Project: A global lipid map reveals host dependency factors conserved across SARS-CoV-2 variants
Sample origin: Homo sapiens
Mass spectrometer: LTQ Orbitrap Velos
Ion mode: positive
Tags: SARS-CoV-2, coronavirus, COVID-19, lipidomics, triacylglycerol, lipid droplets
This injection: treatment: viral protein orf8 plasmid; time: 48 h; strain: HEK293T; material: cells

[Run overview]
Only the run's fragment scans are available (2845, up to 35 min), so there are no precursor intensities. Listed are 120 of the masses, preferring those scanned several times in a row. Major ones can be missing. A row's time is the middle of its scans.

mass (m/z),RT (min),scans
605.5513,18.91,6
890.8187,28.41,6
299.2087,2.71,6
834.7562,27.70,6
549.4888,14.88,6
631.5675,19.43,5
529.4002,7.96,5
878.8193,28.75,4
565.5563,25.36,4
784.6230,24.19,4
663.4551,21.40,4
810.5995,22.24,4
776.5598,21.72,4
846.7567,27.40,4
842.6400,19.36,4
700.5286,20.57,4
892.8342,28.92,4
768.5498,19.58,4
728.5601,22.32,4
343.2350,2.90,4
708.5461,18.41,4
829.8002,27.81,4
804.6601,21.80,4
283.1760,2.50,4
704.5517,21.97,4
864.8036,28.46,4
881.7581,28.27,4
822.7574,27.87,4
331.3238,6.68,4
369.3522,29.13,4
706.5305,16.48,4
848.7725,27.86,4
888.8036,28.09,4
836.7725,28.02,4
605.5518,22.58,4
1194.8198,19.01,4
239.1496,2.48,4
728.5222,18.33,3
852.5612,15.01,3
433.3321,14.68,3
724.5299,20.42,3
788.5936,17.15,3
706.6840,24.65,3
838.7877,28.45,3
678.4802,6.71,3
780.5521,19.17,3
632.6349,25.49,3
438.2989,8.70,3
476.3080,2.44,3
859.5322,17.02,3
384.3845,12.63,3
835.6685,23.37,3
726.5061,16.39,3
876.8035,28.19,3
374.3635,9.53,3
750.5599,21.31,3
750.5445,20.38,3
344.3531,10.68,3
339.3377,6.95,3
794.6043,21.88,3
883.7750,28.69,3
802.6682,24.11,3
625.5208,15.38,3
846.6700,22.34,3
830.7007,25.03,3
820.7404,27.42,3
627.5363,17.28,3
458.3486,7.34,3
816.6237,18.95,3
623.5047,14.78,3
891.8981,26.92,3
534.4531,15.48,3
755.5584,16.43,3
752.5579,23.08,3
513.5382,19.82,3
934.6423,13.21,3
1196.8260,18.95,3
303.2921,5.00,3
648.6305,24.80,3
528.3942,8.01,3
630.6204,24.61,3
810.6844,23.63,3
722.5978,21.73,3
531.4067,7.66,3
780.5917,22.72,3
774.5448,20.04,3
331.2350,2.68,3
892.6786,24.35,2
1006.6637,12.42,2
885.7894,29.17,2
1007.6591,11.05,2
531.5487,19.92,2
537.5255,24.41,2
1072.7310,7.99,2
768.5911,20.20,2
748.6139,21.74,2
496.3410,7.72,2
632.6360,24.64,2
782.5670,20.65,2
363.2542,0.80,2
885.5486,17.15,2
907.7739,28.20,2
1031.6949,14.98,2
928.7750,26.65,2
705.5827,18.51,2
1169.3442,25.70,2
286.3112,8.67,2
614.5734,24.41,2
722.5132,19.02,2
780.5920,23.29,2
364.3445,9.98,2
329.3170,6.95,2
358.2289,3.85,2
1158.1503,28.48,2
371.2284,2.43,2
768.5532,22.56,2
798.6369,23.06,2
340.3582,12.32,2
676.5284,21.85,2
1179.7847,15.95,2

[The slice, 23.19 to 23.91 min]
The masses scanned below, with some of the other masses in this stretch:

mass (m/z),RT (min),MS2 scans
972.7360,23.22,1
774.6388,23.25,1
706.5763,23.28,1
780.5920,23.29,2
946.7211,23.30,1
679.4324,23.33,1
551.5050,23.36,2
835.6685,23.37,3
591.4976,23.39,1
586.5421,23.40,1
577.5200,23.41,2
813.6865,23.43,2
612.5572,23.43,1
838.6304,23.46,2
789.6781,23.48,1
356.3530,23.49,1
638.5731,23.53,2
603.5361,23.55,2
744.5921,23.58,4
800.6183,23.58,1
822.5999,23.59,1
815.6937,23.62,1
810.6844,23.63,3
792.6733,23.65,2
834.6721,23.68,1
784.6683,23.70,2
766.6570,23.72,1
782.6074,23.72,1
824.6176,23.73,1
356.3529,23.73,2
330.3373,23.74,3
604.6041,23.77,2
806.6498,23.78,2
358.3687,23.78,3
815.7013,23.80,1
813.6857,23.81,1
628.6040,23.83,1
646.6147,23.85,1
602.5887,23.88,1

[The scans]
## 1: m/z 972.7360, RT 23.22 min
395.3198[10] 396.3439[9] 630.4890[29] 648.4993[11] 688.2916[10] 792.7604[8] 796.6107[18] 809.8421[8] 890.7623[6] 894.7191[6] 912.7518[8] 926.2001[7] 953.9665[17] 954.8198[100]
Ion formula probably C54H102NO13+. A better scan would help confirm this.

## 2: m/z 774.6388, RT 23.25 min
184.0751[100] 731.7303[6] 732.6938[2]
ether phosphatidylcholine; PC O-36:1; C44H88NO7P; [M+H]+.

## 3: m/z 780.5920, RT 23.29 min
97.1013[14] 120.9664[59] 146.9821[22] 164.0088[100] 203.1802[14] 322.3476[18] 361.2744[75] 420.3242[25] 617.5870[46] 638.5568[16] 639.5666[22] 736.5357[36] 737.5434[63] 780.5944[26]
The ion is C45H83NO7P+.

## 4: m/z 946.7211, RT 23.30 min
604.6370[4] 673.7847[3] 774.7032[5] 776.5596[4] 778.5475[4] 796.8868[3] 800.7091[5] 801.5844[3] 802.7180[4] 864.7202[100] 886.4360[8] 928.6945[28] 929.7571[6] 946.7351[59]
Ion formula probably C52H100NO13+. A better scan would help confirm this.

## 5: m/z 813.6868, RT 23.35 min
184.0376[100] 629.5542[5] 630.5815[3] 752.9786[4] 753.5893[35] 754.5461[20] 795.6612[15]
Ion C47H94N2O6P+, likely [M+H]+ of C47H93N2O6P; structure open. Likely class: Sphingolipids.
Peak formulas, by exact mass:
  184.0376 = C4H11NO5P+

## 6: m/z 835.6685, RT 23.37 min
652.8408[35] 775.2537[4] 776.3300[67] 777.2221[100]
Elutes with scan 5, and together they fit one molecule, C47H93N2O6P, as [M+H]+ there and [M+Na]+ here. So this ion is probably C47H93N2NaO6P+.

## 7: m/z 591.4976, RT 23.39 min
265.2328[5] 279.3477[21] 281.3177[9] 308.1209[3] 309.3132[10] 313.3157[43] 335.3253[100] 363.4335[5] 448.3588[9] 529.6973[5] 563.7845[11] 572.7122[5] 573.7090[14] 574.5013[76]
Ion formula probably C35H68NaO5+. Another ion of the same compound would help confirm this.

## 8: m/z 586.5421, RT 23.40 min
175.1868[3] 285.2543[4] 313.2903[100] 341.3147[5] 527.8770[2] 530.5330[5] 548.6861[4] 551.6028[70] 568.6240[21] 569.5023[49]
The ion is C35H72NO5+. A better scan would help confirm this.

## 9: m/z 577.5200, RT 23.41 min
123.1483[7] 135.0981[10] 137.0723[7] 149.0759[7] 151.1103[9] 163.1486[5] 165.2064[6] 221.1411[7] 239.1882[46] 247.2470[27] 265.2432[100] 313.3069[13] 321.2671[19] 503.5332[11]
The ion is C37H69O4+. A better scan would help confirm this. Much of the strong signal is not assigned to this ion.

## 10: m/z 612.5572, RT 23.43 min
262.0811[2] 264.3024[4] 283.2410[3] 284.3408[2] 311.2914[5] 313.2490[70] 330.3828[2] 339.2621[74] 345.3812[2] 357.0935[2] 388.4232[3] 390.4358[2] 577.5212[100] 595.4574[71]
Ion C37H74NO5+, likely [M+NH4]+ of C37H70O5; structure open. Much of the strong signal is not assigned to this ion.

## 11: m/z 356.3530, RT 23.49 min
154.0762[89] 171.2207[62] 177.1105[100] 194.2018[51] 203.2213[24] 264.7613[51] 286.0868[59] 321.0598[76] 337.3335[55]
The ion is C22H46NO2+.

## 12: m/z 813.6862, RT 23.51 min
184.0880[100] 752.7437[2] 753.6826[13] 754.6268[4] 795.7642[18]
Ion C47H94N2O6P+, likely [M+H]+ of C47H93N2O6P; structure open. A better scan would help confirm this.

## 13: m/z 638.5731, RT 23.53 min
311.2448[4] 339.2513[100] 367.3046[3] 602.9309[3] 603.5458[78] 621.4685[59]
Ion formula probably C39H76NO5+. Much of the strong signal is not assigned to this ion.

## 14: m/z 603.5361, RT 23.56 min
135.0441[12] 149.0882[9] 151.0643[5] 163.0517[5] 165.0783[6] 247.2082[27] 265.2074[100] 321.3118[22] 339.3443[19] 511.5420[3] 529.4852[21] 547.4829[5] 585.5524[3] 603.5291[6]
The ion is C39H71O4+. A better scan would help confirm this. Much of the strong signal is not assigned to this ion.

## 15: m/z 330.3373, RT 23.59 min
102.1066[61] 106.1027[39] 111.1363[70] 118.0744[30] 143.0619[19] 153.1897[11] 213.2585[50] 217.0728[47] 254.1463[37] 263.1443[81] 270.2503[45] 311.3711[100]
The ion is C20H44NO2+. Much of the strong signal is not assigned to this ion.

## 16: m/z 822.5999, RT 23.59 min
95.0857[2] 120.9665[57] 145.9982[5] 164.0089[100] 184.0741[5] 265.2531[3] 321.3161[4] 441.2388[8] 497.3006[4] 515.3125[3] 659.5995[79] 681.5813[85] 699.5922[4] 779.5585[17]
Ion C45H86NNaO8P+, likely [M+Na]+ of C45H86NO8P; structure open. Likely class: Glycerophospholipids.
Peak formulas, by exact mass:
  779.5585 = C43H81NaO8P+ (C2H5N lost)
  699.5922 = C43H80NaO5+
  659.5995 = C43H79O4+
  497.3006 = C25H47NaO6P+
  441.2388 = C21H39NaO6P+
  321.3161 = C22H41O+
  164.0089 = C2H8NNaO4P+
  145.9982 = C2H6NNaO3P+

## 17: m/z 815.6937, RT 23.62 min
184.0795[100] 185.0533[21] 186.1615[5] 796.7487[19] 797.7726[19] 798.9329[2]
Ion formula probably C47H94N2O6P+. The selected precursor is its M+2 isotope peak.

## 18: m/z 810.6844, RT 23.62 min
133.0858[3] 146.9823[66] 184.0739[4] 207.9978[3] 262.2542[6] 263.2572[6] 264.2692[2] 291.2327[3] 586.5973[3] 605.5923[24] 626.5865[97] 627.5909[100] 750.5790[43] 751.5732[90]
Ion formula probably C48H92NO8+.

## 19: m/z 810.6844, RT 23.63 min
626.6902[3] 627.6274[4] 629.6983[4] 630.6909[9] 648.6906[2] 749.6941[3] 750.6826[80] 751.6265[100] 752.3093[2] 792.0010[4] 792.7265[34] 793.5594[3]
Ion formula probably C48H92NO8+. A better scan would help confirm this.

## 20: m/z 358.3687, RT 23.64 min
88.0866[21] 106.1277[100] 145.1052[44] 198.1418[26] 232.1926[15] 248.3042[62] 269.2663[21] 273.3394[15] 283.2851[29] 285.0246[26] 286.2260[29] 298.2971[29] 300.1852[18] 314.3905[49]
Ion formula probably C22H48NO2+.

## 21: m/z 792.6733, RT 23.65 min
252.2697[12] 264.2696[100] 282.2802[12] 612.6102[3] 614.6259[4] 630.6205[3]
Probably HexCer 42:2;O2, C48H91NO8, as [M+H-H2O]+.
Peak formulas, by exact mass:
  614.6259 = C42H80NO+
  282.2802 = C18H36NO+
  264.2696 = C18H34N+
  252.2697 = C17H34N+

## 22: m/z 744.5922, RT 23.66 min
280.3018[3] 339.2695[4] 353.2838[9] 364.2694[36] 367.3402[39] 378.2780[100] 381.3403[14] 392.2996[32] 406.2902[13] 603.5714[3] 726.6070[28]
Ion formula probably C42H83NO7P+. A better scan would help confirm this.

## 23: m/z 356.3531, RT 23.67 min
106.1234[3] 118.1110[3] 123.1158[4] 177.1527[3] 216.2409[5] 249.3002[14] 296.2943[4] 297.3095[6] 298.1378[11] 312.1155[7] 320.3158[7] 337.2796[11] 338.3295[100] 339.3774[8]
The ion is C22H46NO2+. Much of the strong signal is not assigned to this ion.

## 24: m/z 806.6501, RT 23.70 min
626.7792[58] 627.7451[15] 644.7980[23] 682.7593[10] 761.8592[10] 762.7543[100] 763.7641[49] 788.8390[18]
The ion is C46H89NNaO8+. Another ion of the same compound would help confirm this.

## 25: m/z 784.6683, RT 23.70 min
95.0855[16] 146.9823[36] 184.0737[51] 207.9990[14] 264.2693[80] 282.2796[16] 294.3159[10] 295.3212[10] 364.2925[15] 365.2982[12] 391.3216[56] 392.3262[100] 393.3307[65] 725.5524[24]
hexosylceramide; HexCer 18:1;O2/22:0; C46H89NO8; [M+H]+. Double-bond positions are not determined.
Peak formulas, by exact mass:
  391.3216 = C25H43O3+
  294.3159 = C20H40N+
  282.2796 = C18H36NO+
  264.2693 = C18H34N+
  95.0855 = C7H11+

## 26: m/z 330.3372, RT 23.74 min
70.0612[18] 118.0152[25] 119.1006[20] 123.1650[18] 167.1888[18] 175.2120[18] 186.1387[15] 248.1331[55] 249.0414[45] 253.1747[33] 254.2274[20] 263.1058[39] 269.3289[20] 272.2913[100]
Ion formula probably C20H44NO2+. Much of the strong signal is not assigned to this ion.

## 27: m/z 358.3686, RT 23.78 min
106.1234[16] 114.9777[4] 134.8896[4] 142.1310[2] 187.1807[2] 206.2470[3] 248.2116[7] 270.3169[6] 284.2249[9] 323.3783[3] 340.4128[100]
The ion is C22H48NO2+. Much of the strong signal is not assigned to this ion.

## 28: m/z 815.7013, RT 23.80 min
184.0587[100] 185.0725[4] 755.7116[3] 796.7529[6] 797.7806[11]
The ion is C47H96N2O6P+. A better scan would help confirm this.

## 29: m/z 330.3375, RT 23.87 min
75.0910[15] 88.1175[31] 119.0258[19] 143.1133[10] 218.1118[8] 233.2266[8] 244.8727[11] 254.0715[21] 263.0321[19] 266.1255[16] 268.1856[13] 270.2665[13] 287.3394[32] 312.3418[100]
Ion formula probably C20H44NO2+. Much of the strong signal is not assigned to this ion.

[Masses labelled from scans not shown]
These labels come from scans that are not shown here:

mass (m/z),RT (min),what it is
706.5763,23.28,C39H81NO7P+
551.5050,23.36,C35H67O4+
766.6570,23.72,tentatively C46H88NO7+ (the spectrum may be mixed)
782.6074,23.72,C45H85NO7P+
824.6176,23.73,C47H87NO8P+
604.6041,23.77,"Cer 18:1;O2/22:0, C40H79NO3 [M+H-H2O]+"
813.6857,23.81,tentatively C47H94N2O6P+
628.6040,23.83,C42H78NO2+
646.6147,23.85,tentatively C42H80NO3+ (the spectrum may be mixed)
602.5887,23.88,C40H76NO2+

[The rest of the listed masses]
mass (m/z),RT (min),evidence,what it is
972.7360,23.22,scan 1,tentatively C54H102NO13+
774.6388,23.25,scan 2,"PC O-36:1, C44H88NO7P [M+H]+"
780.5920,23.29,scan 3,probably C45H83NO7P+
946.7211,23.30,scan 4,tentatively C52H100NO13+
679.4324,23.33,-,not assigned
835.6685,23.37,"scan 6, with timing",probably [M+Na]+ of the molecule that gives 813.6865 (C47H93N2O6P)
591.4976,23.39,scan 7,tentatively C35H68NaO5+
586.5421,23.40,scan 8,probably C35H72NO5+
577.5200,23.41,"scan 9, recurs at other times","probably C37H69O4+ (the spectrum may be mixed) (perhaps background, or a peak's tail)"
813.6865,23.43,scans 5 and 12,probably C47H93N2O6P [M+H]+
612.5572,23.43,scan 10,probably C37H70O5 [M+NH4]+ (the spectrum may be mixed)
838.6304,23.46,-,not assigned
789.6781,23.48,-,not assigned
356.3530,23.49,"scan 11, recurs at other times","probably C22H46NO2+ (perhaps background, or a peak's tail)"
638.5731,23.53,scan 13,tentatively C39H76NO5+ (the spectrum may be mixed)
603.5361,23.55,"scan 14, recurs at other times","probably C39H71O4+ (the spectrum may be mixed) (perhaps background, or a peak's tail)"
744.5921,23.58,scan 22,tentatively C42H83NO7P+
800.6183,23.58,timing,probably [M+H]+ of the molecule that gives 822.5999 (C45H86NO8P)
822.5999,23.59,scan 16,probably C45H86NO8P [M+Na]+
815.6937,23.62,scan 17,perhaps an isotope peak of C47H94N2O6P+
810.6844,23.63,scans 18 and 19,tentatively C48H92NO8+
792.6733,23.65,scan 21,"likely HexCer 42:2;O2, C48H91NO8 [M+H-H2O]+"
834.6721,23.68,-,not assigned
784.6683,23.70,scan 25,"HexCer 18:1;O2/22:0, C46H89NO8 [M+H]+"
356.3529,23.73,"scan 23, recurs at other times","probably C22H46NO2+ (the spectrum may be mixed) (perhaps background, or a peak's tail)"
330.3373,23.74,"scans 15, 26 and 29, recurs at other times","probably C20H44NO2+ (the spectrum may be mixed) (perhaps background, or a peak's tail)"
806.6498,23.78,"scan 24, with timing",probably [M+Na]+ of the molecule that gives 784.6683 (HexCer 18:1;O2/22:0)
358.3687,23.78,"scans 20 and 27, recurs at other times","tentatively C22H48NO2+ (perhaps background, or a peak's tail)"
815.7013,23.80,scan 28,probably C47H96N2O6P+

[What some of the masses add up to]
- At 23.43 min, 2 masses probably come from one molecule, C47H93N2O6P: 813.6865 [M+H]+ and 835.6685 [M+Na]+.
- At 23.59 min, 2 masses probably come from one molecule, C45H86NO8P: 822.5999 [M+Na]+ and 800.6183 [M+H]+.
- At 23.70 min, 2 masses probably come from one molecule, HexCer 18:1;O2/22:0 (C46H89NO8): 784.6683 [M+H]+ and 806.6498 [M+Na]+.